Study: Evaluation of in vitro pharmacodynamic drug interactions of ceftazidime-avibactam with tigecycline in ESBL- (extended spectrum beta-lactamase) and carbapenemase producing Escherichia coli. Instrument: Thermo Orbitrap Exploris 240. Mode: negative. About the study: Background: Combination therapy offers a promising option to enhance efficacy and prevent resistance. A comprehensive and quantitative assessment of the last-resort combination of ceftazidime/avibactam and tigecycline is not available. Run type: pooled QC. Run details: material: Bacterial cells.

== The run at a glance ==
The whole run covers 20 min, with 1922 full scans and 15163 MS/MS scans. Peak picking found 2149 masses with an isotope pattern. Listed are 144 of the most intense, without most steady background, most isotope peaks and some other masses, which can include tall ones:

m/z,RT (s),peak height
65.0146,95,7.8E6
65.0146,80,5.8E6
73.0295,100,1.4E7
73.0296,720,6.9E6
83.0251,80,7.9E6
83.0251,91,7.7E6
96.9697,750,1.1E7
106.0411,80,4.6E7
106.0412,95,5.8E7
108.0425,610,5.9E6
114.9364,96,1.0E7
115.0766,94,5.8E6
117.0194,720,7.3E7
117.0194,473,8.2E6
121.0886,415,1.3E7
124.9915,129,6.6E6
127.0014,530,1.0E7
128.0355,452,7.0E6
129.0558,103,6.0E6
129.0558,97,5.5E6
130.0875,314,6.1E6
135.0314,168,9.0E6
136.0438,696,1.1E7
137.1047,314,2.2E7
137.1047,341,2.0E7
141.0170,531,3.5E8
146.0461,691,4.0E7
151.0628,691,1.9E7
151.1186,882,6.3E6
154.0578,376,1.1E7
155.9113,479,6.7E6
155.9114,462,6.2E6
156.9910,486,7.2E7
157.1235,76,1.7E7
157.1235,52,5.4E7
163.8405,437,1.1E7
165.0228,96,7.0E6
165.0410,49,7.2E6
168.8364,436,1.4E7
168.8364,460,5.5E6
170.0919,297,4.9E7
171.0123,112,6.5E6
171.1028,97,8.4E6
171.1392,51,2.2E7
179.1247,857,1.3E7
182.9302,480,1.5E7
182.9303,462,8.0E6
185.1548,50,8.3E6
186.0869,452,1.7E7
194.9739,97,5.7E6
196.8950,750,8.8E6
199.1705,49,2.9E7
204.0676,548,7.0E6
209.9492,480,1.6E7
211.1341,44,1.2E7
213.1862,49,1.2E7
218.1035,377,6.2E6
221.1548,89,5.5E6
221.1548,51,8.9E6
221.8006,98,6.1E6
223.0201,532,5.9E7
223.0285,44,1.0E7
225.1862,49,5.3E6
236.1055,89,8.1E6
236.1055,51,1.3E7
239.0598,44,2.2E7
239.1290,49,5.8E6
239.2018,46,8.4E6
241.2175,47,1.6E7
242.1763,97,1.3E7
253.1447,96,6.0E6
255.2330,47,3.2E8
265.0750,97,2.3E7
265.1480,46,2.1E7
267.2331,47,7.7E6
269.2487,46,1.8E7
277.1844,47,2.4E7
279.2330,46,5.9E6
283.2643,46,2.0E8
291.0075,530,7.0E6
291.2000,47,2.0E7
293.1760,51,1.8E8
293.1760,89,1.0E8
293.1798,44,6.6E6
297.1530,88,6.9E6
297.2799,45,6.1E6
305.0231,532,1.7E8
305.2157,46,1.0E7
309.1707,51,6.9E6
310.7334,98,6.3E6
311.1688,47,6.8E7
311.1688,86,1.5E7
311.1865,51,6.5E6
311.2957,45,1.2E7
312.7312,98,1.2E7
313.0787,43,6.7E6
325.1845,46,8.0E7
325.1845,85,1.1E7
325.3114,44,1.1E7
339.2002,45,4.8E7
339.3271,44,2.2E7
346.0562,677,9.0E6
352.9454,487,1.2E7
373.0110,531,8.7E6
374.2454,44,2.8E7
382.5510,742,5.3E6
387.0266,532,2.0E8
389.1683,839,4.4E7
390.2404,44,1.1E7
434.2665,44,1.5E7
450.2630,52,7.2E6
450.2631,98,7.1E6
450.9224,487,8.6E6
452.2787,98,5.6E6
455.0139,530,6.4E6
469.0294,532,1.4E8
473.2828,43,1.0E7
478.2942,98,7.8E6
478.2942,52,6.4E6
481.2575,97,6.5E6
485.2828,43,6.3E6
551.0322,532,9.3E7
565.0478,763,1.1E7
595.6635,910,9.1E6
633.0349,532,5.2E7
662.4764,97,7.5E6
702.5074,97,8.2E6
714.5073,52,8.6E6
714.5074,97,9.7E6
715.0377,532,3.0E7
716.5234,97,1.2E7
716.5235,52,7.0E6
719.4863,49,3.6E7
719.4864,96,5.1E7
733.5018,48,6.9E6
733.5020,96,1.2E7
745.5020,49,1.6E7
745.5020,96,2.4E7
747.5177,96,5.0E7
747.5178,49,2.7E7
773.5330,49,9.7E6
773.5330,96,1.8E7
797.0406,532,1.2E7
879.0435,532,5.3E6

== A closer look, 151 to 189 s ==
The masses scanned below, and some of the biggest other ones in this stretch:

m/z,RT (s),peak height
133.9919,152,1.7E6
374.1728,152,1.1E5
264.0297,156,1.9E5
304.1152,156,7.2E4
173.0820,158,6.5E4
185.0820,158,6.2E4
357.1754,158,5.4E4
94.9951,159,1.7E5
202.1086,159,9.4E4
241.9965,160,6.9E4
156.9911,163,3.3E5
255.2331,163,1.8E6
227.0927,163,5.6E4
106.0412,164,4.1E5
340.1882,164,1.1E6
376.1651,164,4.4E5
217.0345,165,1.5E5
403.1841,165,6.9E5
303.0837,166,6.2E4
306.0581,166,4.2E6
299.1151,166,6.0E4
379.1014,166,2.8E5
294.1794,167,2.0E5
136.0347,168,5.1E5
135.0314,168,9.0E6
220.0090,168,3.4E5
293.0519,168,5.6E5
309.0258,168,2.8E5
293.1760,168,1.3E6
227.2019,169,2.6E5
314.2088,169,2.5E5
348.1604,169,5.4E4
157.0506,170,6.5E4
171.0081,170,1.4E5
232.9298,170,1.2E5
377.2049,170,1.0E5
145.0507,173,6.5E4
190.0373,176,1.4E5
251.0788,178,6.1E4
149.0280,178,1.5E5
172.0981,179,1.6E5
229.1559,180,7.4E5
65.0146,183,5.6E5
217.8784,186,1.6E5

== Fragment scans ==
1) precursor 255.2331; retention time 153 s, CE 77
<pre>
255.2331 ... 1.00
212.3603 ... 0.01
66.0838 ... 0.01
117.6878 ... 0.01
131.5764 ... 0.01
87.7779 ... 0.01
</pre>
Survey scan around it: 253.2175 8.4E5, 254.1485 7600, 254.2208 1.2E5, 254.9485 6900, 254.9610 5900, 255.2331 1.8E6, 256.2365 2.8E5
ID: Ion formula C16H31O2-; adduct and structure open. A better scan would help confirm this.

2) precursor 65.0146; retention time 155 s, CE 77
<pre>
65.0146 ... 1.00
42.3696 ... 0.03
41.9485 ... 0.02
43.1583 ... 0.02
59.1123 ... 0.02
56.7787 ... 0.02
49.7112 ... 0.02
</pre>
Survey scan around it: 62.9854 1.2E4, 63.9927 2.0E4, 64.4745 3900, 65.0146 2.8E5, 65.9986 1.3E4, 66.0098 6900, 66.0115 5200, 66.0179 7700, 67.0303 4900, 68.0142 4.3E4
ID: Ion formula C3HN2-; adduct and structure open. Possibly formed in the source.

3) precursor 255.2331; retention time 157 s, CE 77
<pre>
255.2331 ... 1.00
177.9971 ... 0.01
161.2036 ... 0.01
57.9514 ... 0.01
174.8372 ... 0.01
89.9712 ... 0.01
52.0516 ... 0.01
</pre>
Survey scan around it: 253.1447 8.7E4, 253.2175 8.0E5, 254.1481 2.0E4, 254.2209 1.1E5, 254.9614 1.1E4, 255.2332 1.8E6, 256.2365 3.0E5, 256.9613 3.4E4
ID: Ion formula probably C16H31O2-. Possibly formed in the source.

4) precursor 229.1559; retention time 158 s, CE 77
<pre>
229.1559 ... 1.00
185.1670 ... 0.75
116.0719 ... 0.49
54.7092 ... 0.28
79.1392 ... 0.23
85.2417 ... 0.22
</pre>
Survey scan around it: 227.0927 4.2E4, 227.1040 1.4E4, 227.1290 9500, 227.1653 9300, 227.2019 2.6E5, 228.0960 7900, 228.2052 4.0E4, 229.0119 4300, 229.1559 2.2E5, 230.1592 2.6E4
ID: C11H21N2O3-; most likely C11H22N2O3 as [M-H]-. No structure assigned. Confidence 0.85. Likely class: Carboxylic acids and derivatives. A better scan would help confirm this.
Assigned peaks:
116.0719 C5H10NO2-
185.1670 C10H21N2O-
229.1559 precursor

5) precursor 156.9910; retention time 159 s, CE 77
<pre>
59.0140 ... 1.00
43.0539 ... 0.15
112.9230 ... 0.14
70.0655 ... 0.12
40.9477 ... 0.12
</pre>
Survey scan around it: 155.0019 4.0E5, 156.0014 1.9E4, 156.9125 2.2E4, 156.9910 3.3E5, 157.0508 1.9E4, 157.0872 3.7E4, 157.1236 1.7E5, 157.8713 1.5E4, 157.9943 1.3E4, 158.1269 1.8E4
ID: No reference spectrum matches. No confident formula. Mass differences fit H3PO4 to 59.0140.

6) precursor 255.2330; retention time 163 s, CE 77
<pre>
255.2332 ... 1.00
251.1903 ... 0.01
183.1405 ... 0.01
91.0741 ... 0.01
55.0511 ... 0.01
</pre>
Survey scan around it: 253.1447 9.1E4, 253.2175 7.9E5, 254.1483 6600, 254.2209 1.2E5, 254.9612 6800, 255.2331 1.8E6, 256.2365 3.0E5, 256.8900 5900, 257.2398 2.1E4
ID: Ion formula C16H31O2-; adduct and structure open. Possibly formed in the source.

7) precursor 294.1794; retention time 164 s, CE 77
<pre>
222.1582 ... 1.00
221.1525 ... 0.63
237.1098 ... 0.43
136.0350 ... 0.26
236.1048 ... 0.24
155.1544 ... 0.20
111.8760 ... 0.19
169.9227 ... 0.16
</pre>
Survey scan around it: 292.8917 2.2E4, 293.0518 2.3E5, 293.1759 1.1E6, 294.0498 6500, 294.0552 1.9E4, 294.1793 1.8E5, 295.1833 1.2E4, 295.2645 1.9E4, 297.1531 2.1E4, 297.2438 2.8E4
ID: Ion formula C17H25O4-; adduct and structure open. The selected precursor is its M+1 isotope peak.

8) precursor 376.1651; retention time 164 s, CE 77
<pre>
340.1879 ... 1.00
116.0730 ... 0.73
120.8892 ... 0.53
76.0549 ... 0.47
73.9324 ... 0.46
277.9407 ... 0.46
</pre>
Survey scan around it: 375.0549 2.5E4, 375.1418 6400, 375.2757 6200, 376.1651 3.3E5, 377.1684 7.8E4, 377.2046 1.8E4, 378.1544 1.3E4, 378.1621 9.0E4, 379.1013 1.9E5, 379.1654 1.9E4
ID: Ion formula probably C16H27ClN3O5-. Another ion of the same compound would help confirm this. Some main peaks are unassigned, so the spectrum may be mixed.

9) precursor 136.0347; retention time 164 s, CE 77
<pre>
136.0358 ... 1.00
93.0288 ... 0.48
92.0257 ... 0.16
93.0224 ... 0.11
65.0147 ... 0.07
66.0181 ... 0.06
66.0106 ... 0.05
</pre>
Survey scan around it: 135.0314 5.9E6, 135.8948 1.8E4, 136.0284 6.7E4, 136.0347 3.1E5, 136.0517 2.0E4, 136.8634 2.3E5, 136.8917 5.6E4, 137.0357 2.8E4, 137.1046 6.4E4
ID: Ion formula C5H3N4O-; adduct and structure open. The selected precursor is its M+1 isotope peak.

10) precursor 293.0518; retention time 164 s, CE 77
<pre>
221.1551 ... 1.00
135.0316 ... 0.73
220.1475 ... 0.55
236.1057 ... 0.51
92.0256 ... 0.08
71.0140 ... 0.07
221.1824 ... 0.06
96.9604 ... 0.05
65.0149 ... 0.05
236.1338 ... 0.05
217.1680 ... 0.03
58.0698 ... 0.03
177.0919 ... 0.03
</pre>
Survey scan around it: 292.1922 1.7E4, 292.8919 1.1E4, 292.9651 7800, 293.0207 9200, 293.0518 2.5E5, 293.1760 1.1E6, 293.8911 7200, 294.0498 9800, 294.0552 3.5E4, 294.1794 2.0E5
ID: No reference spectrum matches. No confident formula. The spectrum may be mixed.

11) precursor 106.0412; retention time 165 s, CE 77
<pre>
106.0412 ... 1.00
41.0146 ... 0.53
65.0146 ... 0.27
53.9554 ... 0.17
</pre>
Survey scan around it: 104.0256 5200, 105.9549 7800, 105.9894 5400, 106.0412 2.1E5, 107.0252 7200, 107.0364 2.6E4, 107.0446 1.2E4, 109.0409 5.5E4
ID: C5H4N3-; most likely C5H5N3 as [M-H]-. No structure assigned. Confidence 0.89.
Assigned peaks:
65.0146 C3HN2-
106.0412 precursor

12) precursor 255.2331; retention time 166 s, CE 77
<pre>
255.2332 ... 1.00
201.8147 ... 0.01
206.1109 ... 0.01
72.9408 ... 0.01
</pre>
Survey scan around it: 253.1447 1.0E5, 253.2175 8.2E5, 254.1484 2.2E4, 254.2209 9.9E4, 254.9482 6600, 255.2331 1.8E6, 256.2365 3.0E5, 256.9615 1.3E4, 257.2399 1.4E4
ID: Ion formula C16H31O2-; adduct and structure open. Possibly formed in the source.

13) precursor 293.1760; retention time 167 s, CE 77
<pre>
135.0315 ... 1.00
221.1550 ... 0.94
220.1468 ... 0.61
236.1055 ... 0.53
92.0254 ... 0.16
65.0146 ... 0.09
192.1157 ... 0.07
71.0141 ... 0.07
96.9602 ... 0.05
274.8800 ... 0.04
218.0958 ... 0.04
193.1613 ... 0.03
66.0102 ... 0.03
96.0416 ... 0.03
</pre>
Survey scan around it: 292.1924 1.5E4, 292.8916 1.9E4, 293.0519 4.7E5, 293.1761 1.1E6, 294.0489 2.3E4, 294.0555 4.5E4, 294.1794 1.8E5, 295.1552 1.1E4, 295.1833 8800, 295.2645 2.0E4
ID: Ion formula C17H25O4-; adduct and structure open. Confidence 1.00. Likely class: Prenol lipids.
Assigned peaks:
71.0141 C3H3O2-
220.1468 C14H20O2-•
221.1550 C14H21O2-
236.1055 C13H16O4-•

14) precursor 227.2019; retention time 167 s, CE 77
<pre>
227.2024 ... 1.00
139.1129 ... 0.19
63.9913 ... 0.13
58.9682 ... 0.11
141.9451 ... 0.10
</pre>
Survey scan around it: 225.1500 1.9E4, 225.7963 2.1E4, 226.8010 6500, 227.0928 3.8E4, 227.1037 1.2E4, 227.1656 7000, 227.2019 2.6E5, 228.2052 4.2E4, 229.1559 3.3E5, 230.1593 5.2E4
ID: Ion formula C14H27O2-; adduct and structure open. Possibly formed in the source.

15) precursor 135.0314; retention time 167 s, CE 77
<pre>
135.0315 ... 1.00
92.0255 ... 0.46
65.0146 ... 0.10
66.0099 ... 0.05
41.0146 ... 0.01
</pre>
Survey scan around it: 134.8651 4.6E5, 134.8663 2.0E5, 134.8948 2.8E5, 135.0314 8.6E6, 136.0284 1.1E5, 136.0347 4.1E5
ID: Ion formula C5H3N4O-; adduct and structure open. Confidence 1.00. Likely class: Imidazopyrimidines.
Assigned peaks:
65.0146 C3HN2-
92.0255 C4H2N3-
135.0315 precursor

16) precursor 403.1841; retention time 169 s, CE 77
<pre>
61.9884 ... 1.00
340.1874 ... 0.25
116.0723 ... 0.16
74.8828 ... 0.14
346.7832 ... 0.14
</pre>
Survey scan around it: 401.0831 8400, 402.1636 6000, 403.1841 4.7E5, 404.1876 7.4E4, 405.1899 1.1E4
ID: Elutes with scan 8, and the two masses fit one molecule, C16H27N3O5, as [M+Cl]- there and [M+NO3]- here. Going by this scan only: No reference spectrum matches. Tentative formulas, best first: C16H27N4O8- 0.25.

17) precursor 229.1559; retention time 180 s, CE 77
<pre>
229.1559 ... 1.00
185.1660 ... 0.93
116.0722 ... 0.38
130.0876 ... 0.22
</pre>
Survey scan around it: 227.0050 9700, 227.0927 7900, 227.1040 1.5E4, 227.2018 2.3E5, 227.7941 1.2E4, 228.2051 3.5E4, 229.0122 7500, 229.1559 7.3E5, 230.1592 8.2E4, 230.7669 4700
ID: C11H21N2O3-; most likely C11H22N2O3 as [M-H]-. No structure assigned. Confidence 1.00. Likely class: Carboxylic acids and derivatives.
Ranked candidates for C11H22N2O3 [M-H]-:
Valylleucine, CC(C)CC(NC(=O)C(N)C(C)C)C(=O)O, p=0.24
ValylIsoleucine, CCC(C)C(NC(=O)C(N)C(C)C)C(=O)O, p=0.15
Leucylvaline, CC(C)CC(N)C(=O)NC(C(=O)O)C(C)C, p=0.03
none of these, p=0.58
Assigned peaks:
116.0722 C5H10NO2-
130.0876 C6H12NO2-
185.1660 C10H21N2O-
229.1559 precursor

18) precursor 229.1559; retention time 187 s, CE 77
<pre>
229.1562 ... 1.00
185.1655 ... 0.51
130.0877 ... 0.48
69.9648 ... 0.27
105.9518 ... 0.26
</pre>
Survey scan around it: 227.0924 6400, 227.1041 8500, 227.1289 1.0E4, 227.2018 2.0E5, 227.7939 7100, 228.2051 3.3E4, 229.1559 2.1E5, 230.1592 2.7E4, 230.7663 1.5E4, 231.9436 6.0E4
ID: C11H21N2O3-; most likely C11H22N2O3 as [M-H]-. No structure assigned. Confidence 0.90. Likely class: Carboxylic acids and derivatives.
Ranked candidates for C11H22N2O3 [M-H]-:
Valylleucine, CC(C)CC(NC(=O)C(N)C(C)C)C(=O)O, p=0.40
2-(5-aminopentanoylamino)-4-methylpentanoic acid, CC(C)CC(NC(=O)CCCCN)C(=O)O, p=0.22
none of these, p=0.38
Assigned peaks:
130.0877 C6H12NO2-
185.1655 C10H21N2O-
229.1562 precursor

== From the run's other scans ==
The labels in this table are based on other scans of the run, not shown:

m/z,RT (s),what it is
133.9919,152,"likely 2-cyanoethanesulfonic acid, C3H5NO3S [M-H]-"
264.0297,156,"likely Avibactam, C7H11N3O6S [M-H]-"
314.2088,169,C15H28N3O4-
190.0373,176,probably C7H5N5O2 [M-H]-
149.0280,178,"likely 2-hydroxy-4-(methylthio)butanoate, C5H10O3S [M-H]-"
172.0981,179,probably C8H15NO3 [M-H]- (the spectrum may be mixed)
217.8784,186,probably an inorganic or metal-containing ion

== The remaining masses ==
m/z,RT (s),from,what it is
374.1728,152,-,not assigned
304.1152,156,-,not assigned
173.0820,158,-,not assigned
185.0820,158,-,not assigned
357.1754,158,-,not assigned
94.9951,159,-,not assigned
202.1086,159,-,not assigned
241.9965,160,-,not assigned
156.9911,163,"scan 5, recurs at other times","not assigned (perhaps background, or a peak's tail)"
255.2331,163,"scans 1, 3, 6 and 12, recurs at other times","probably C16H31O2- (perhaps background, or a peak's tail)"
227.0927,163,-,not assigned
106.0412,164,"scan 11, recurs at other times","probably C5H5N3 [M-H]- (perhaps background, or a peak's tail)"
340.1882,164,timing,probably [M-H]- of the molecule that gives 376.1651 (tentatively C16H27N3O5)
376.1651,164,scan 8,"tentatively C16H27ClN3O5- (the spectrum may be mixed), which with 340.1882 and 403.1841 fits [M+Cl]- of C16H27N3O5"
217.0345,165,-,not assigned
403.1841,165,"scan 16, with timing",probably [M+NO3]- of the molecule that gives 376.1651 (tentatively C16H27N3O5)
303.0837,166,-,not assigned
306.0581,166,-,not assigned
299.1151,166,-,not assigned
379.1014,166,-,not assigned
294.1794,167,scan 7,perhaps an isotope peak of C17H25O4-
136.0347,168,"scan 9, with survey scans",probably an isotope peak of 135.0314
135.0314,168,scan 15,"C5H3N4O-, which with 171.0081 and 293.0519 fits [M-H]- of C5H4N4O"
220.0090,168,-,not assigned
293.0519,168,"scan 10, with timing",probably [2M+Na-2H]- of the molecule that gives 135.0314 (C5H4N4O)
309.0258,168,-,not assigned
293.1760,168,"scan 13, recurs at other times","C17H25O4- (perhaps background, or a peak's tail)"
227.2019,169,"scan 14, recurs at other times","probably C14H27O2- (perhaps background, or a peak's tail)"
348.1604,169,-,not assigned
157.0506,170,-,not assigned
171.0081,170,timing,probably [M+Cl]- of the molecule that gives 135.0314 (C5H4N4O)
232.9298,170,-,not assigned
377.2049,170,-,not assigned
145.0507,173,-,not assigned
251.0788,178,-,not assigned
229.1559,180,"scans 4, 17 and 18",probably C11H22N2O3 [M-H]-
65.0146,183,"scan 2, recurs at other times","probably C3HN2- (perhaps background, or a peak's tail)"

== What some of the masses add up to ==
- At 164 s, 3 masses probably come from one molecule, C16H27N3O5: 376.1651 [M+Cl]-, 340.1882 [M-H]- and 403.1841 [M+NO3]-.
- At 168 s, 3 masses probably come from one molecule, C5H4N4O: 135.0314 [M-H]-, 171.0081 [M+Cl]- and 293.0519 [2M+Na-2H]-.